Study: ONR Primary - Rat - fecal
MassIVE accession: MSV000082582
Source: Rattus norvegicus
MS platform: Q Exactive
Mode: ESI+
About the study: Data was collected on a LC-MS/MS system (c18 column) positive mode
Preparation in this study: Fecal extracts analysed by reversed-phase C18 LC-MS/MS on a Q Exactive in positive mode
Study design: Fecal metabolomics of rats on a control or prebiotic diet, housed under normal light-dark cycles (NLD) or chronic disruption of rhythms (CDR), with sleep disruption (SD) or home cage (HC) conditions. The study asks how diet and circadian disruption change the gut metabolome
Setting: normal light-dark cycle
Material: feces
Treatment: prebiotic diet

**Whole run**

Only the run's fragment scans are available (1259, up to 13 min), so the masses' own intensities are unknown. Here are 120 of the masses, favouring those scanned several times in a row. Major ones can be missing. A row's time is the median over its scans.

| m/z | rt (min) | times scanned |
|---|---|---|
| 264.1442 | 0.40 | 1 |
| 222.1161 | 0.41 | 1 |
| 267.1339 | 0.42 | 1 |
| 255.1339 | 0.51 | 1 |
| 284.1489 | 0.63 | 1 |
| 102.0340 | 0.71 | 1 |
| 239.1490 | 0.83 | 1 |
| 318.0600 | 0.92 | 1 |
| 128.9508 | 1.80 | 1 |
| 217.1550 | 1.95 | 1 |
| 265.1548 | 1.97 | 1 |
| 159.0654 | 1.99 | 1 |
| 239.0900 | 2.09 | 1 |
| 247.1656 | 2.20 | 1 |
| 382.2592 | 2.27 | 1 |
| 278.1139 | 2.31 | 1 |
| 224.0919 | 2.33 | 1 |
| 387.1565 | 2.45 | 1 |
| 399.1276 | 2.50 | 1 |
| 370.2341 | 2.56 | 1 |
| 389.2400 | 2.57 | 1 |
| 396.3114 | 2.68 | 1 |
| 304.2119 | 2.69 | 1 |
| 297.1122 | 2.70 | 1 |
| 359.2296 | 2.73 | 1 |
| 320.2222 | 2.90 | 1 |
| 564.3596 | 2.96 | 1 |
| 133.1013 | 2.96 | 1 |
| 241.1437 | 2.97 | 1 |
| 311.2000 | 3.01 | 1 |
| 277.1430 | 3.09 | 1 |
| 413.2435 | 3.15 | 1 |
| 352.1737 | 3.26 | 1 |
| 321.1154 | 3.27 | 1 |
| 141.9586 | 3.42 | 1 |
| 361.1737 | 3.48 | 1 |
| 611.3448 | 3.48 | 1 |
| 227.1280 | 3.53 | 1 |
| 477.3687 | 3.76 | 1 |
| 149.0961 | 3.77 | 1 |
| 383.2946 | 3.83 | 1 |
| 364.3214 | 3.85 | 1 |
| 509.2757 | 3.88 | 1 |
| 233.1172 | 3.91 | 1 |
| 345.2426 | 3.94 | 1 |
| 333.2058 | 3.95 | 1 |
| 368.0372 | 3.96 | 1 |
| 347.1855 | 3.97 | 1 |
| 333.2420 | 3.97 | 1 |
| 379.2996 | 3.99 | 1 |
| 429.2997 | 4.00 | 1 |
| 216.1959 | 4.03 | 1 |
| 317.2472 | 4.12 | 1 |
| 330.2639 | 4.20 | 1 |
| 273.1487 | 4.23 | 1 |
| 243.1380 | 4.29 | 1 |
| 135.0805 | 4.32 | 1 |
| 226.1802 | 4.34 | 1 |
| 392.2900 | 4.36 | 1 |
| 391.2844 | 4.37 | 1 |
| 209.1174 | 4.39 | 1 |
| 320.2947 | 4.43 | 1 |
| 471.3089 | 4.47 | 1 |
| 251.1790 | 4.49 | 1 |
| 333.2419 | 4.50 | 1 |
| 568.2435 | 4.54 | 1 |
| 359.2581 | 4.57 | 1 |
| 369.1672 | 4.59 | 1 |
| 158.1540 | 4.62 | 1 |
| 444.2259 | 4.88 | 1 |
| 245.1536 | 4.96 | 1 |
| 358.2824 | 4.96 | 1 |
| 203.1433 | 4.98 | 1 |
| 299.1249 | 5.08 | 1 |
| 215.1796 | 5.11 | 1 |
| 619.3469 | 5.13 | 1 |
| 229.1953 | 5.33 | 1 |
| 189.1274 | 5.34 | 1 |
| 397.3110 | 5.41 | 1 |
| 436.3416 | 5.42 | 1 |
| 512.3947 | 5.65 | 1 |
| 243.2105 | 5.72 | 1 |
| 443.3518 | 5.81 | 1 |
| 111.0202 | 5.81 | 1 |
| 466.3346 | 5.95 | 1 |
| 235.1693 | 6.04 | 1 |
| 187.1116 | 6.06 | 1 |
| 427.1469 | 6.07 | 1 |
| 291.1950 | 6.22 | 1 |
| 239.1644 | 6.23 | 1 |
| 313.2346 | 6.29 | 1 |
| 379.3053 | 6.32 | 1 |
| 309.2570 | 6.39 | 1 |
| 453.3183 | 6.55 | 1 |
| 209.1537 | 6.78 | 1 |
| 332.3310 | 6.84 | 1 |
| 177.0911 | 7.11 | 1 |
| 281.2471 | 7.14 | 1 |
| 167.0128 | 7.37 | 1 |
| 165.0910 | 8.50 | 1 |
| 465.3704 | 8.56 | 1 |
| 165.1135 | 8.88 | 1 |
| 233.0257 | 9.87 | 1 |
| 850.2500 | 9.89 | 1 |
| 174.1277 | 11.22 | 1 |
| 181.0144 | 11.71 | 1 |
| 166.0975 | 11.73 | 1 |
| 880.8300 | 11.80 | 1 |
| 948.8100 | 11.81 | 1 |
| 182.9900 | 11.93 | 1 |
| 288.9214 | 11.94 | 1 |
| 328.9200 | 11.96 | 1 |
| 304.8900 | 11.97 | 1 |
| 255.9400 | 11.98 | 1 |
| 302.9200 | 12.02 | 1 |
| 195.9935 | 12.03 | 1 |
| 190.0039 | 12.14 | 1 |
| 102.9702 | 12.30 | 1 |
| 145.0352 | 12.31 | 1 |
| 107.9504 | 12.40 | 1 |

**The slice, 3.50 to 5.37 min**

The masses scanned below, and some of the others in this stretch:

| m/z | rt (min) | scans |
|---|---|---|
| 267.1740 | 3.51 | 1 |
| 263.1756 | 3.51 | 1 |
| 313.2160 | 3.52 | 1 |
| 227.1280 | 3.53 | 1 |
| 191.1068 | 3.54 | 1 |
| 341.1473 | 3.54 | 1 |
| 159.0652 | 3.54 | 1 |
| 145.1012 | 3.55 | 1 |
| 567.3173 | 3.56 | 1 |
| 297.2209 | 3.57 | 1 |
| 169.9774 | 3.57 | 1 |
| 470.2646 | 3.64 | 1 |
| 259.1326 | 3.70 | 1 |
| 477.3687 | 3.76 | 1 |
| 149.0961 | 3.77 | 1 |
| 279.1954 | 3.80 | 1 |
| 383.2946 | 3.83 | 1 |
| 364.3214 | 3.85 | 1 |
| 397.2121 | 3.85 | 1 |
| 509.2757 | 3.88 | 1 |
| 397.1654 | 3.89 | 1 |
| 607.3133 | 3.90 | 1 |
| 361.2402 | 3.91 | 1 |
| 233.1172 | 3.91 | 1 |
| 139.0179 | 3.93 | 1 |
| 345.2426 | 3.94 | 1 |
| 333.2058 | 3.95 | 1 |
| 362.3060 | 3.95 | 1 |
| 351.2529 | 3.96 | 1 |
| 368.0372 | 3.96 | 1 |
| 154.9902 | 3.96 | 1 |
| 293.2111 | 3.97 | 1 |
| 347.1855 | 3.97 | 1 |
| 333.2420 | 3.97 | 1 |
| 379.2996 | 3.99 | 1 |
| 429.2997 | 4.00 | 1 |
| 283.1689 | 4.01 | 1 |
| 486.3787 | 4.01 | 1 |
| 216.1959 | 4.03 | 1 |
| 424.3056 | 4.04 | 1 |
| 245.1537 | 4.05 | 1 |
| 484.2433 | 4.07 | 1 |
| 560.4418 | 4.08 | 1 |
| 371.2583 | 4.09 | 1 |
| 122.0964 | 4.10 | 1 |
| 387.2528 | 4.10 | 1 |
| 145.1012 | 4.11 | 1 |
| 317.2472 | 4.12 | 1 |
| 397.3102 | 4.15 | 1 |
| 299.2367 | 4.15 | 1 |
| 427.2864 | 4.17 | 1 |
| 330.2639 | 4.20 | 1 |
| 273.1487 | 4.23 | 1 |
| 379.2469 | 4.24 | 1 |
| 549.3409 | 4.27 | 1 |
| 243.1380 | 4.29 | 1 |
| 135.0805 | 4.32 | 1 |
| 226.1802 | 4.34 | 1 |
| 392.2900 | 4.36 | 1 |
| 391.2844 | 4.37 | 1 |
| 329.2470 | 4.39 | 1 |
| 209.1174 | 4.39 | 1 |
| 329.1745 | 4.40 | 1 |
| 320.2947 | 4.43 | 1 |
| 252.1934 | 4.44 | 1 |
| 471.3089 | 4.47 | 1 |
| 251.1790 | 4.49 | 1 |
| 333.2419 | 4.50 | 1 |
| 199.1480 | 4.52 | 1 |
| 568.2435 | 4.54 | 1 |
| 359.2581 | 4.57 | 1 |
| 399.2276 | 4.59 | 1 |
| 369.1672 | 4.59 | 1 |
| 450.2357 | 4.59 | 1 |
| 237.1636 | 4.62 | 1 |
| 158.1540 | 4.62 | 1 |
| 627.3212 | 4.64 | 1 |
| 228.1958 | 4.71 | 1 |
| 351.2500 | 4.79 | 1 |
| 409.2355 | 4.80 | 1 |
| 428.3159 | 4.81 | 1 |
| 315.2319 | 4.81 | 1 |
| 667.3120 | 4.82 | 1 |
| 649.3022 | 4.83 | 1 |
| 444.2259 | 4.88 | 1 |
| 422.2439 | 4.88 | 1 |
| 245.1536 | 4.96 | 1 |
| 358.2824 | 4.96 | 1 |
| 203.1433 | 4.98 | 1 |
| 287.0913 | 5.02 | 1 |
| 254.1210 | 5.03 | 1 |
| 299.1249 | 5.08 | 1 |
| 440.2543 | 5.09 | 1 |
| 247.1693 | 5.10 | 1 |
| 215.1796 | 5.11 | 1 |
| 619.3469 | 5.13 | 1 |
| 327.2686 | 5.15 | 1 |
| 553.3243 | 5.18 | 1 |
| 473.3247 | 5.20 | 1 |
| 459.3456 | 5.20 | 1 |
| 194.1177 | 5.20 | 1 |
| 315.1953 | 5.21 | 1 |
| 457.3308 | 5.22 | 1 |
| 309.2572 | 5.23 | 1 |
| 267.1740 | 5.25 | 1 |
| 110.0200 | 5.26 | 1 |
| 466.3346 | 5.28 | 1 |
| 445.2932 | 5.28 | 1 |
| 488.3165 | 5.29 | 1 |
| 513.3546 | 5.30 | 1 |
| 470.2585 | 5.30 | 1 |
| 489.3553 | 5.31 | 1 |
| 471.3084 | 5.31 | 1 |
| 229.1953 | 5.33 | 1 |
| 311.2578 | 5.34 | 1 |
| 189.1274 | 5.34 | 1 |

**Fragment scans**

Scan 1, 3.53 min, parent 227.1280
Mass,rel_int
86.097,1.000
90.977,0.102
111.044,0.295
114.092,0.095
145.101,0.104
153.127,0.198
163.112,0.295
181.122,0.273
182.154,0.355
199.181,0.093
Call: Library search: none. Formula: undetermined. Losses from the precursor: CH2O2 to 181.122, CH2O2 + H2O to 163.112, C2H2O3 to 153.127. Low-mass fragments fit 111.044 C6H7O2+, 86.097 C5H12N+. Commonly read as 86.097 (leucine or isoleucine immonium), though other structures fit.

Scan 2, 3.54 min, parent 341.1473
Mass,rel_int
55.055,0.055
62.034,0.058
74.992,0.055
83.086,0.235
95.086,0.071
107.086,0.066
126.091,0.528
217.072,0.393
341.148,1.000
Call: Tentative composition C17H22N2NaO4+. A better scan would help confirm this.
Peak assignments: 55.055 C4H7+ | 83.086 C6H11+ | 95.086 C7H11+ | 107.086 C8H11+ | 126.091 C7H12NO+ | 217.072 C10H12NNaO3+• | 341.148 C17H22N2NaO4+ (precursor)

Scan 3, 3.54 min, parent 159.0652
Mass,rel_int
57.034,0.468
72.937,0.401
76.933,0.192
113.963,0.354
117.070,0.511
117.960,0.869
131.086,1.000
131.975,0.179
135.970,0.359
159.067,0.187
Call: Tentative composition C7H11O4+. A better scan would help confirm this.

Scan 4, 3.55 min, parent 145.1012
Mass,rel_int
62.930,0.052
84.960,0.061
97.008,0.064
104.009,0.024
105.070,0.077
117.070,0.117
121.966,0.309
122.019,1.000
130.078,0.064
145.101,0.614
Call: The ion is C11H13+. A better scan would help confirm this. Some main peaks are unassigned, so the spectrum may be mixed.

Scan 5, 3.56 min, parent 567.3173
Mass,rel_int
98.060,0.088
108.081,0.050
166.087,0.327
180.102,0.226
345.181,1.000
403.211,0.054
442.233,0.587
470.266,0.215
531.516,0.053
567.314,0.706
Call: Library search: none. Formula candidates: C33H48N2O2PS+, score 0.69. Top candidate: [M+H]+ of C33H47N2O2PS. Low-mass fragments fit 108.081 C7H10N+, 98.060 C5H8NO+.

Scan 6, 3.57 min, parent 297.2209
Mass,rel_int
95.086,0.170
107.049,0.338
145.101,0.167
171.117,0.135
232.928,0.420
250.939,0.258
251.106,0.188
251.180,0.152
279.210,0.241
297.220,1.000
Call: The ion is C21H29O+. A better scan would help confirm this.
Peak assignments: 95.086 C7H11+ | 107.049 C7H7O+ | 145.101 C11H13+ | 171.117 C13H15+ | 251.180 C19H23+ (C2H6O lost) | 279.210 C21H27+ (H2O lost) | 297.220 C21H29O+ (precursor)

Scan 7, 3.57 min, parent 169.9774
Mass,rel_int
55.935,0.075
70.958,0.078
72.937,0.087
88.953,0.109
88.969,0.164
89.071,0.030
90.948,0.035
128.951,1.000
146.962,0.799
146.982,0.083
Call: Likely inorganic or metal-containing ion.

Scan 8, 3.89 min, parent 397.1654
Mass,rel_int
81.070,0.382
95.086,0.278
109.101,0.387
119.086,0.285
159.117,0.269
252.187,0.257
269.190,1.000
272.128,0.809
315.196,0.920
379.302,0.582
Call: The ion is C23H25O6+. A better scan would help confirm this.

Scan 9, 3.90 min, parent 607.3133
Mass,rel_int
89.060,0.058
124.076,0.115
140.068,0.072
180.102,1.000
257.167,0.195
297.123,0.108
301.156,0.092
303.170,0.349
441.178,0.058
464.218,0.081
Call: Likely formula C33H42N4O7 ([M+H]+, ion C33H43N4O7+).
Peak assignments: 124.076 C7H10NO+ | 180.102 C10H14NO2+ | 297.123 C17H17N2O3+ | 301.156 C17H21N2O3+ | 303.170 C17H23N2O3+ | 441.178 C22H25N4O6+ | 464.218 C26H30N3O5+

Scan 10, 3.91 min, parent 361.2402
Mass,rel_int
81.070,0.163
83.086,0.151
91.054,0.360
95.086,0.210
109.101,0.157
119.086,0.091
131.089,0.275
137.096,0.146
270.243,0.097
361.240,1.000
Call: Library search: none. Formula: undetermined. Low-mass fragments fit 119.086 C9H11+, 109.101 C8H13+, 95.086 C7H11+, 91.054 C7H7+, 83.086 C6H11+, 81.070 C6H9+. Commonly read as 91.054 (benzyl or tropylium), though other structures fit.

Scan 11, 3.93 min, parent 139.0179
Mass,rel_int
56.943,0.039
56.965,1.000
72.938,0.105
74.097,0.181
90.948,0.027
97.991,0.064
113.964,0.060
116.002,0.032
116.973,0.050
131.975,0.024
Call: Likely inorganic or metal-containing ion.

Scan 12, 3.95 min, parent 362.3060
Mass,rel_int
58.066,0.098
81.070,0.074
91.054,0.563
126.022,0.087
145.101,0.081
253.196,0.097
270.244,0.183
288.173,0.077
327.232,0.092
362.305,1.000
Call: Likely C[N+](C)(CCCCCCCCCCCCCC(=O)O)Cc1ccccc1 or a close isomer (C23H40NO2, [M]+).
Peak assignments: 58.066 C3H8N+ | 81.070 C6H9+ | 91.054 C7H7+ | 145.101 C11H13+ | 270.244 C16H32NO2+ (C7H8 lost) | 362.305 C23H40NO2+ (precursor)

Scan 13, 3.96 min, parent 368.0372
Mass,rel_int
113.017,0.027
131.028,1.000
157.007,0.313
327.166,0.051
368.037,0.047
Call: Likely 5'-hydroxymethyl-5'-desmethylmeloxicam, CN1C(C(=O)Nc2ncc(CO)s2)=C(O)c2ccccc2S1(=O)=O (C14H13N3O5S2, [M+H]+).
Peak assignments: 131.028 C4H7N2OS+ | 157.007 C5H5N2O2S+ | 368.037 C14H14N3O5S2+ (precursor)
Candidates for C14H13N3O5S2 [M+H]+, with the chance of each: 5'-hydroxymethyl-5'-desmethylmeloxicam, CN1C(C(=O)Nc2ncc(CO)s2)=C(O)c2ccccc2S1(=O)=O 0.70 | Cc1cnc(N(O)C(=O)C2=C(O)c3ccccc3S(=O)(=O)N2C)s1 0.04 | other 0.26

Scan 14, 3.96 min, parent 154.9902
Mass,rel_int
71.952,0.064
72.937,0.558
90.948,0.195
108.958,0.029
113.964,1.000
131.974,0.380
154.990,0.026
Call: Likely inorganic or metal-containing ion.

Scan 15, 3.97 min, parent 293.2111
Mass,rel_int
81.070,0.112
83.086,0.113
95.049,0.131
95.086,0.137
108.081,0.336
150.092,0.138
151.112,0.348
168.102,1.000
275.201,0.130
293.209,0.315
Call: The ion is C18H29O3+.

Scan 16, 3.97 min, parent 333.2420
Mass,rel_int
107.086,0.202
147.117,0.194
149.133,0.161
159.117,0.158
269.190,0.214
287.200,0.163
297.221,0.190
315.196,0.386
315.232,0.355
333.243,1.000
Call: Likely formula C21H32O3 ([M+H]+, ion C21H33O3+). Class: Steroids and steroid derivatives.
Peak assignments: 107.086 C8H11+ | 147.117 C11H15+ | 149.133 C11H17+ | 159.117 C12H15+ | 269.190 C19H25O+ | 287.200 C19H27O2+ (C2H6O lost) | 297.221 C21H29O+ (2 H2O lost) | 315.232 C21H31O2+ (H2O lost) | 333.243 C21H33O3+ (precursor)
Candidates for C21H32O3 [M+H]+, with the chance of each: Alfaxalone, CC(=O)C1CCC2C3CCC4CC(O)CCC4(C)C3C(=O)CC12C 0.14 | 5beta-dihydrodeoxycorticosterone, CC12CCC(=O)CC1CCC1C2CCC2(C)C(C(=O)CO)CCC12 0.10 | CC(O)C1CCC2C3C(=O)C=C4CC(O)CCC4(C)C3CCC12C 0.07 | oxymetholone, CC12CC(=CO)C(=O)CC1CCC1C2CCC2(C)C1CCC2(C)O 0.05 | other 0.64

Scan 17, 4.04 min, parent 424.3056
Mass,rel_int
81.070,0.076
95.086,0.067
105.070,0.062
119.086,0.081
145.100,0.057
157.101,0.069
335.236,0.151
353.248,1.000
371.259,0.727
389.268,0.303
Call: Tentatively 3-Dehydrocholic acid, CC(CCC(=O)O)C1CCC2C3C(O)CC4CC(=O)CCC4(C)C3CC(O)C12C (C24H38O5, [M+NH4]+). Class: Steroids and steroid derivatives.
Peak assignments: 81.070 C6H9+ | 95.086 C7H11+ | 105.070 C8H9+ | 119.086 C9H11+ | 145.100 C11H13+ | 157.101 C12H13+ | 335.236 C24H31O+ | 353.248 C24H33O2+ | 371.259 C24H35O3+ (2 H2O + NH3 lost) | 389.268 C24H37O4+ (H2O + NH3 lost)
Candidates for C24H38O5 [M+NH4]+, with the chance of each: 3-Dehydrocholic acid, CC(CCC(=O)O)C1CCC2C3C(O)CC4CC(=O)CCC4(C)C3CC(O)C12C 0.64 | other 0.36

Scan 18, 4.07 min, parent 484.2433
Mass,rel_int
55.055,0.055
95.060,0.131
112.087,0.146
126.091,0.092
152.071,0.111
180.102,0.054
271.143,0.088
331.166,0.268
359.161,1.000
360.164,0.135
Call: Tentative composition C26H34N3O6+.
Peak assignments: 55.055 C4H7+ | 95.060 C5H7N2+ | 112.087 C5H10N3+ | 126.091 C7H12NO+ | 152.071 C8H10NO2+ | 180.102 C10H14NO2+ | 331.166 C18H23N2O4+ | 359.161 C19H23N2O5+

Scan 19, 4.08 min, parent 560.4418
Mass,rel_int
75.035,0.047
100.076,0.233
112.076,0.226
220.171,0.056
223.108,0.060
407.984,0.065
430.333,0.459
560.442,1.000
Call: Likely formula C33H57N3O4 ([M+H]+, ion C33H58N3O4+).
Peak assignments: 100.076 C5H10NO+ | 112.076 C6H10NO+ | 220.171 C14H22NO+ | 223.108 C11H15N2O3+ | 430.333 C27H44NO3+ | 560.442 C33H58N3O4+ (precursor)
Candidates for C33H57N3O4 [M+H]+, with the chance of each: CC(=O)NCCCCNCCCNC(=O)CC=C(C)C1CCC2C3C(O)CC4CC(O)CCC4(C)C3CCC12C (in silico) 0.17 | other 0.83

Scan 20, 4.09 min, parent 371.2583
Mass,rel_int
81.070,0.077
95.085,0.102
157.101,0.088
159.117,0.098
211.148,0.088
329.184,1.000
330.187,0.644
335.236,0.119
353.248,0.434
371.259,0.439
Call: Likely formula C24H38O5 ([M+H-2H2O]+, ion C24H35O3+). Some main peaks are unassigned, so the spectrum may be mixed.

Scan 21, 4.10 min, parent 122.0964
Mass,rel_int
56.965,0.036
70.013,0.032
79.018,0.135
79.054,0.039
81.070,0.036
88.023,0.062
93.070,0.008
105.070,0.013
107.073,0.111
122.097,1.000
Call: Likely formula C8H11N ([M+H]+, ion C8H12N+).

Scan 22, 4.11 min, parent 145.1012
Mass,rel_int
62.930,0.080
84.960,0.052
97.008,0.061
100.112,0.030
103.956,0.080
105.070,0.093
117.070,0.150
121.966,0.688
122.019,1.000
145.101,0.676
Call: The ion is C11H13+. A better scan would help confirm this. Some main peaks are unassigned, so the spectrum may be mixed.

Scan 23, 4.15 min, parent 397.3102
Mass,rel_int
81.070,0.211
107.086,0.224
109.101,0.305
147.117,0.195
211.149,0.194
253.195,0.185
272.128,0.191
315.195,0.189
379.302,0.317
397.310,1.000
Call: The ion is C27H41O2+. Class: Steroids and steroid derivatives.
Peak assignments: 81.070 C6H9+ | 107.086 C8H11+ | 109.101 C8H13+ | 147.117 C11H15+ | 211.149 C16H19+ | 253.195 C19H25+ | 397.310 C27H41O2+ (precursor)

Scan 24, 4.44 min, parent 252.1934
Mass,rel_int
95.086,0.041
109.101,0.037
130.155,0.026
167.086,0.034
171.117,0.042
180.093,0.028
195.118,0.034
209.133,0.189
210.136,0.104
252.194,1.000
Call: The ion is C13H27NNaO2+. Another ion of the same compound would help confirm this.

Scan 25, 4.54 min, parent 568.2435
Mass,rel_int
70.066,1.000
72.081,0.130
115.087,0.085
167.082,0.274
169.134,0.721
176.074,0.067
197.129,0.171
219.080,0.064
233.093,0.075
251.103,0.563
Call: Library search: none. Formula: undetermined. Low-mass fragments fit 115.087 C5H11N2O+, 72.081 C4H10N+, 70.066 C4H8N+. Commonly read as 70.066 (proline immonium), though other structures fit.

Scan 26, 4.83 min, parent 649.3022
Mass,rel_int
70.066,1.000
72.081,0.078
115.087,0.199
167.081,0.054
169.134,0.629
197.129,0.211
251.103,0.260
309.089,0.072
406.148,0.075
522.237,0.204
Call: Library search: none. Formula: undetermined. Low-mass fragments fit 115.087 C5H11N2O+, 72.081 C4H10N+, 70.066 C4H8N+. Commonly read as 70.066 (proline immonium), though other structures fit.

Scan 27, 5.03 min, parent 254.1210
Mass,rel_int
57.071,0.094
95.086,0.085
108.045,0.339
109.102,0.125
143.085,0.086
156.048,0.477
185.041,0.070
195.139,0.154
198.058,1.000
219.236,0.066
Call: Tentative composition C13H20NO2S+.
Peak assignments: 57.071 C4H9+ | 95.086 C7H11+ | 108.045 C6H6NO+ | 109.102 C8H13+ | 143.085 C11H11+ | 156.048 C7H10NOS+ (C6H10O lost) | 195.139 C12H19O2+ (CHNS lost) | 198.058 C9H12NO2S+ (C4H8 lost)

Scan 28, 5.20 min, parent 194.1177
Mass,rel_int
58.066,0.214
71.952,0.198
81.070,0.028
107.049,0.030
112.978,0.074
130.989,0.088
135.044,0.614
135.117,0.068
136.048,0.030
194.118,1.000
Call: Likely formula C11H16NO2 ([M]+, ion C11H16NO2+).
Peak assignments: 58.066 C3H8N+ | 81.070 C6H9+ | 107.049 C7H7O+ (C4H9NO lost) | 135.044 C8H7O2+ (C3H9N lost) | 135.117 C10H15+ (CHNO2 lost) | 194.118 C11H16NO2+ (precursor)
Candidates for C11H16NO2 [M]+, with the chance of each: (4-carboxyphenyl)methyl-trimethylazanium, C[N+](C)(C)Cc1ccc(C(=O)O)cc1 0.48 | (3-carboxyphenyl)methyl-trimethylazanium, C[N+](C)(C)Cc1cccc(C(=O)O)c1 0.03 | other 0.49

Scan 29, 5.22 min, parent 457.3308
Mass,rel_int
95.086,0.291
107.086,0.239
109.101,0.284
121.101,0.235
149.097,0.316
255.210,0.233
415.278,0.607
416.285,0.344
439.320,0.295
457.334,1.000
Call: Tentative composition C29H45O4+.
Peak assignments: 95.086 C7H11+ | 107.086 C8H11+ | 109.101 C8H13+ | 121.101 C9H13+ | 149.097 C10H13O+ | 255.210 C19H27+ | 439.320 C29H43O3+ (H2O lost) | 457.334 C29H45O4+ (precursor)

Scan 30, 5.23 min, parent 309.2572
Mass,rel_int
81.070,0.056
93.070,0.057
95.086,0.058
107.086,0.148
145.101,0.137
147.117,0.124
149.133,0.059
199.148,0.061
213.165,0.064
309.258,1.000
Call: Tentative composition C23H33+. A better scan would help confirm this.
Peak assignments: 81.070 C6H9+ | 93.070 C7H9+ | 95.086 C7H11+ | 107.086 C8H11+ | 145.101 C11H13+ | 147.117 C11H15+ | 149.133 C11H17+ | 199.148 C15H19+ | 213.165 C16H21+ (C7H12 lost) | 309.258 C23H33+ (precursor)

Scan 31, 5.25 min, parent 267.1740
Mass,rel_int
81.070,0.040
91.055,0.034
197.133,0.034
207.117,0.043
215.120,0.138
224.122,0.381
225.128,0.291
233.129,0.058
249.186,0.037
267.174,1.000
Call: Tentative composition C19H23O+. A better scan would help confirm this.

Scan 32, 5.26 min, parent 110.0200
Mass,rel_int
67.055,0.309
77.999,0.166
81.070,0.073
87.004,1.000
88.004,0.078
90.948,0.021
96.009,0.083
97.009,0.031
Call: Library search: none. Formula: undetermined.

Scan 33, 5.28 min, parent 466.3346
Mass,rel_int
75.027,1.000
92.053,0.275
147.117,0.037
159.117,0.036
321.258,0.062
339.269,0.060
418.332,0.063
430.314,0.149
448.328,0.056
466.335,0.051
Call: [M+H]+ of C27H47NO3S; a weak lead is CSCCNC(=O)CCC(C)C1CCC2C3CCC4CC(O)CCC4(C)C3CC(O)C12C or something close to it.
Peak assignments: 75.027 C3H7S+ | 92.053 C3H10NS+ | 321.258 C24H33+ | 339.269 C24H35O+ | 418.332 C26H44NO3+ (CH4S lost) | 430.314 C27H44NOS+ (2 H2O lost) | 466.335 C27H48NO3S+ (precursor)
Candidates for C27H47NO3S [M+H]+, with the chance of each: CSCCNC(=O)CCC(C)C1CCC2C3CCC4CC(O)CCC4(C)C3CC(O)C12C 0.25 | CSCCNC(=O)CCC(C)C1CCC2C3C(O)CC4CC(O)CCC4(C)C3CCC12C 0.19 | other 0.56

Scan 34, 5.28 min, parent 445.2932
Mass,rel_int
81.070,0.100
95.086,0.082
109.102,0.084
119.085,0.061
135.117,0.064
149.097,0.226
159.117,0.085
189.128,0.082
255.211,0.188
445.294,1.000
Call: Tentative composition C27H41O5+. A better scan would help confirm this.
Peak assignments: 81.070 C6H9+ | 95.086 C7H11+ | 109.102 C8H13+ | 119.085 C9H11+ | 135.117 C10H15+ | 149.097 C10H13O+ | 159.117 C12H15+ | 189.128 C13H17O+ | 255.211 C19H27+ | 445.294 C27H41O5+ (precursor)

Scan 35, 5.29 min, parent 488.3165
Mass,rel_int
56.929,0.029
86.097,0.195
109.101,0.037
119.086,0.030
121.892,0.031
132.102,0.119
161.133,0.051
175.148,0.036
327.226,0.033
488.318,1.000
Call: Comes out with scan 33, and the two masses fit one molecule, C27H47NO3S, as [M+H]+ there and [M+Na]+ here. [M+Na]+ of C27H47NO3S; a weak lead is CSCCNC(=O)CCC(C)C1CCC2C3CCC4CC(O)CCC4(C)C3CC(O)C12C or something close to it. Class: Steroids and steroid derivatives. Another ion of the same compound would help confirm this.
Peak assignments: 86.097 C5H12N+ | 109.101 C8H13+ | 119.086 C9H11+ | 132.102 C6H14NO2+ | 161.133 C12H17+ | 175.148 C13H19+ | 488.318 C27H47NNaO3S+ (precursor)

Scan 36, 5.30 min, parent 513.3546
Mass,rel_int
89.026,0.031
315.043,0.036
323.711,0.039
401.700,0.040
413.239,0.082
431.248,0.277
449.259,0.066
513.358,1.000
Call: Tentative composition C30H50NaO5+. A better scan would help confirm this.

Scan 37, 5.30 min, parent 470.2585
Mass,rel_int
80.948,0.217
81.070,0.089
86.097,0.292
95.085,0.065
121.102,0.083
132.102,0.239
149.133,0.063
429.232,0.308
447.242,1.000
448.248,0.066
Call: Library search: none. Formula: undetermined. Low-mass fragments fit 149.133 C11H17+, 132.102 C6H14NO2+, 121.102 C9H13+, 95.085 C7H11+, 86.097 C5H12N+, 81.070 C6H9+. Commonly read as 86.097 (leucine or isoleucine immonium), though other structures fit.

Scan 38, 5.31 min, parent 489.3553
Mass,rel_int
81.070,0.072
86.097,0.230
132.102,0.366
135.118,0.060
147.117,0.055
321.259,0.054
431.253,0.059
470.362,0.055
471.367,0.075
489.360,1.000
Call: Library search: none. Formula: undetermined. Low-mass fragments fit 147.117 C11H15+, 135.118 C10H15+, 132.102 C6H14NO2+, 86.097 C5H12N+, 81.070 C6H9+. Commonly read as 86.097 (leucine or isoleucine immonium), though other structures fit.

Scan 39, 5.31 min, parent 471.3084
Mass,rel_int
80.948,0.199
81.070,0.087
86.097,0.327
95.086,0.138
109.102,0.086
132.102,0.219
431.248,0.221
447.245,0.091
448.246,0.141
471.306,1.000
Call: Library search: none. Formula: undetermined. Low-mass fragments fit 132.102 C6H14NO2+, 109.102 C8H13+, 95.086 C7H11+, 86.097 C5H12N+, 81.070 C6H9+. Commonly read as 86.097 (leucine or isoleucine immonium), though other structures fit.

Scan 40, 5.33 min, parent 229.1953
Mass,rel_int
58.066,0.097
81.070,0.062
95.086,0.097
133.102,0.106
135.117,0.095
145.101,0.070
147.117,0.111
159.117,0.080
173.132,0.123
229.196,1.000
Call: Tentative composition C17H25+.
Peak assignments: 81.070 C6H9+ | 95.086 C7H11+ | 133.102 C10H13+ (C7H12 lost) | 135.117 C10H15+ (C7H10 lost) | 145.101 C11H13+ (C6H12 lost) | 147.117 C11H15+ (C6H10 lost) | 159.117 C12H15+ (C5H10 lost) | 173.132 C13H17+ (C4H8 lost) | 229.196 C17H25+ (precursor)
Candidates, with the chance of each: CC12CCCC(O)(C1)C1CC3(CCCC3)C1C(O)C2 as [M+H-2H2O]+ 0.06 | Acetylcedrene, CC(=O)C1=C(C)C2CC3(C1)C(C)CCC3C2(C)C as [M+H-H2O]+ 0.05 | other 0.89

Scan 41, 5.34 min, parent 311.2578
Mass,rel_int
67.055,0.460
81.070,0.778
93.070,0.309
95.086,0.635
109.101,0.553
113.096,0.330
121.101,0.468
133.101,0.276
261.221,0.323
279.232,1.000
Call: Likely the lipid FA 18:2;O methyl ester (C19H34O3, [M+H]+).
Peak assignments: 67.055 C5H7+ | 81.070 C6H9+ | 93.070 C7H9+ | 95.086 C7H11+ | 109.101 C8H13+ | 113.096 C7H13O+ | 121.101 C9H13+ | 133.101 C10H13+ | 261.221 C18H29O+ | 279.232 C18H31O2+ (CH4O lost)

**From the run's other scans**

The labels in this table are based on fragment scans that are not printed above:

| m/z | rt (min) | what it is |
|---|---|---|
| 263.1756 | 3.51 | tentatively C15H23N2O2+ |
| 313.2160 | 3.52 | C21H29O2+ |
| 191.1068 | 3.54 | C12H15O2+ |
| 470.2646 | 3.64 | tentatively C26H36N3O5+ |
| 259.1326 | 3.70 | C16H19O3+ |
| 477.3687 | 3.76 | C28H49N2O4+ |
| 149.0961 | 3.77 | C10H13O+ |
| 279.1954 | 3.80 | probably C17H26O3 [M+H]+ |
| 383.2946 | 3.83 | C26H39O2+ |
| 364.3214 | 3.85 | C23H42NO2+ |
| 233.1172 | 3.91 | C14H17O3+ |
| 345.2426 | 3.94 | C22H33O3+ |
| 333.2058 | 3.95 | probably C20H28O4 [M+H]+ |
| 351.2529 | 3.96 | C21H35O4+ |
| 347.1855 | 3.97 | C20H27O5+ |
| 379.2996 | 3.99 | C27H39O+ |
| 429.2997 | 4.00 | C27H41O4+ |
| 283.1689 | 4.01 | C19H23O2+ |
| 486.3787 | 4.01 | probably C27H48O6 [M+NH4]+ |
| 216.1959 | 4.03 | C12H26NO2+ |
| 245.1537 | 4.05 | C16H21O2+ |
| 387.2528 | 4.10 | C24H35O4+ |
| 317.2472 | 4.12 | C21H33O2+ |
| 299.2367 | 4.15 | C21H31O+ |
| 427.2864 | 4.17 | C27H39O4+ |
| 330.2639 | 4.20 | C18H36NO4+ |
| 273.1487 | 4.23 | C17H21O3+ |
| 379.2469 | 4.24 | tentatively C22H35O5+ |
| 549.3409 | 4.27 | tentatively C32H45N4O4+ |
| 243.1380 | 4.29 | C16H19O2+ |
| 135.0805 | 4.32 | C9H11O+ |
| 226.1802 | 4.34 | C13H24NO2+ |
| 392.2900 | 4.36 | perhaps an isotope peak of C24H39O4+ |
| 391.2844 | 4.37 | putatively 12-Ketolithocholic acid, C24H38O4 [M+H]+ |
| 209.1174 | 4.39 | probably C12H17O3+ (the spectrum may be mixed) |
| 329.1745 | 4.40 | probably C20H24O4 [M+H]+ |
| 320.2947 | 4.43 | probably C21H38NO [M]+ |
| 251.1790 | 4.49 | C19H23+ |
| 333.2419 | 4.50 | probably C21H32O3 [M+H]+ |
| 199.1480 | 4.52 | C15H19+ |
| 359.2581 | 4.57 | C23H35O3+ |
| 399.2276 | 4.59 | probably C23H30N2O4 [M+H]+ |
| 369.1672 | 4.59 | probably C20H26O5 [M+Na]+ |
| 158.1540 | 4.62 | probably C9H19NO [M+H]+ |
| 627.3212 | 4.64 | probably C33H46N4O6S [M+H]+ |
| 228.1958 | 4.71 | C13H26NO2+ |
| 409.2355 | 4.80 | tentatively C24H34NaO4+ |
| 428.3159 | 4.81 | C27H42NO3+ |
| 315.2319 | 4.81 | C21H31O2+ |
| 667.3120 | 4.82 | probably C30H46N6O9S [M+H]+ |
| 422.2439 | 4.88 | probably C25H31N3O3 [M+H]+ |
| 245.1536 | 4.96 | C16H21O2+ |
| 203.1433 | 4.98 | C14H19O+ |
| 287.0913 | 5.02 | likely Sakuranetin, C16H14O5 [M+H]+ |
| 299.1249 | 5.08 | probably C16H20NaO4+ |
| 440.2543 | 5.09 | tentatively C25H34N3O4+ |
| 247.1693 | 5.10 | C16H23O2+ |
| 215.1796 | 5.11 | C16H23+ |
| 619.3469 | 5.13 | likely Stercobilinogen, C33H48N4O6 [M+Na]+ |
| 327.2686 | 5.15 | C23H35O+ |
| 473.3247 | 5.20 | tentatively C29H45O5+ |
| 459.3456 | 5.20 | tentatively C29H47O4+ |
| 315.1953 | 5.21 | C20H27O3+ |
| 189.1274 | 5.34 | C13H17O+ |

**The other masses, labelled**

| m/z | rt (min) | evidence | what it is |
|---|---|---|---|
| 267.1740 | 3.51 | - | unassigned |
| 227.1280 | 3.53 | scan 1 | unassigned |
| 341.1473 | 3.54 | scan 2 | tentatively C17H22N2NaO4+ |
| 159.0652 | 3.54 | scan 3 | tentatively C7H11O4+ |
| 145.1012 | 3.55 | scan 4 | probably C11H13+ (the spectrum may be mixed) |
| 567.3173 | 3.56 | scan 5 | unassigned |
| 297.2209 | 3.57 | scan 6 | probably C21H29O+ |
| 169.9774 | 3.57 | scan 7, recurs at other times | probably an inorganic or metal-containing ion (perhaps background, or a peak's tail) |
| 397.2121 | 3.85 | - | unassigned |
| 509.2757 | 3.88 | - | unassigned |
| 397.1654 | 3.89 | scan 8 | probably C23H25O6+ |
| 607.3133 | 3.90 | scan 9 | probably C33H42N4O7 [M+H]+ |
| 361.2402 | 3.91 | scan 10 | unassigned |
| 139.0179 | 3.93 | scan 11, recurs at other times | probably an inorganic or metal-containing ion (perhaps background, or a peak's tail) |
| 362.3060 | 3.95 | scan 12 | likely C[N+](C)(CCCCCCCCCCCCCC(=O)O)Cc1ccccc1 or an isomer, C23H40NO2 [M]+ |
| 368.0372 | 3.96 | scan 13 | likely 5'-hydroxymethyl-5'-desmethylmeloxicam, C14H13N3O5S2 [M+H]+ |
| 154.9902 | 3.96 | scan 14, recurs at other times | probably an inorganic or metal-containing ion (perhaps background, or a peak's tail) |
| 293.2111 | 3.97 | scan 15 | probably C18H29O3+ |
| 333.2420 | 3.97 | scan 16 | probably C21H32O3 [M+H]+ |
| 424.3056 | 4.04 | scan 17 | tentatively 3-Dehydrocholic acid, C24H38O5 [M+NH4]+ |
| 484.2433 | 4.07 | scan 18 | tentatively C26H34N3O6+ |
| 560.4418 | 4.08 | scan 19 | probably C33H57N3O4 [M+H]+ |
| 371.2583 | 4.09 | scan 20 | probably C24H38O5 [M+H-2H2O]+ (the spectrum may be mixed) |
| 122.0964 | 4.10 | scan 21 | probably C8H11N [M+H]+ |
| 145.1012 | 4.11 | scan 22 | probably C11H13+ (the spectrum may be mixed) |
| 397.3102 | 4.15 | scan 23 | C27H41O2+ |
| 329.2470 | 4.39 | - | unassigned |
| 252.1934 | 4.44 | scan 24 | probably C13H27NNaO2+ |
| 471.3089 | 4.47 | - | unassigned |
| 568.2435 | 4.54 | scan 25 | unassigned |
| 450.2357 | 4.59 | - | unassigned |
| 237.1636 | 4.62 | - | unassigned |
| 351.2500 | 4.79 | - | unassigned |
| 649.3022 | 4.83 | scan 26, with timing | probably [M+H-H2O]+ of the molecule that gives 667.3120 (C30H46N6O9S) |
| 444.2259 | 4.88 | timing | probably [M+Na]+ of the molecule that gives 422.2439 (C25H31N3O3) |
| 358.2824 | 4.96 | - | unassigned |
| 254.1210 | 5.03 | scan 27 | tentatively C13H20NO2S+ |
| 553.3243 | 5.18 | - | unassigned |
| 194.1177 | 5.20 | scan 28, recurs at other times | probably C11H16NO2 [M]+ (perhaps background, or a peak's tail) |
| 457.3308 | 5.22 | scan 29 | tentatively C29H45O4+ |
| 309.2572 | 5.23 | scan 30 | tentatively C23H33+ |
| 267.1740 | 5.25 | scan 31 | tentatively C19H23O+ |
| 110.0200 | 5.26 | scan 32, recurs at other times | unassigned (perhaps background, or a peak's tail) |
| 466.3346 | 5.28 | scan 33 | tentatively CSCCNC(=O)CCC(C)C1CCC2C3CCC4CC(O)CCC4(C)C3CC(O)C12C or an isomer, C27H47NO3S [M+H]+ |
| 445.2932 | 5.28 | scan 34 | tentatively C27H41O5+ |
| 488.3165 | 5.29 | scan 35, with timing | probably [M+Na]+ of the molecule that gives 466.3346 (C27H47NO3S) |
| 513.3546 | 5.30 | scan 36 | tentatively C30H50NaO5+ |
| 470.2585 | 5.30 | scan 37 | unassigned |
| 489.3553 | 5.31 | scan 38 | unassigned |
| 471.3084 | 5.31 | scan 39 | unassigned |
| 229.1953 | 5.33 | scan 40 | tentatively C17H25+ |
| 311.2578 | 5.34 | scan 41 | likely FA 18:2;O methyl ester, C19H34O3 [M+H]+ |

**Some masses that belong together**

- At 4.82 min, 2 masses probably come from one molecule, C30H46N6O9S: 667.3120 [M+H]+ and 649.3022 [M+H-H2O]+.
- At 4.88 min, 2 masses probably come from one molecule, C25H31N3O3: 422.2439 [M+H]+ and 444.2259 [M+Na]+.
- At 5.28 min, 2 masses probably come from one molecule, tentatively CSCCNC(=O)CCC(C)C1CCC2C3CCC4CC(O)CCC4(C)C3CC(O)C12C or an isomer (C27H47NO3S): 466.3346 [M+H]+ and 488.3165 [M+Na]+.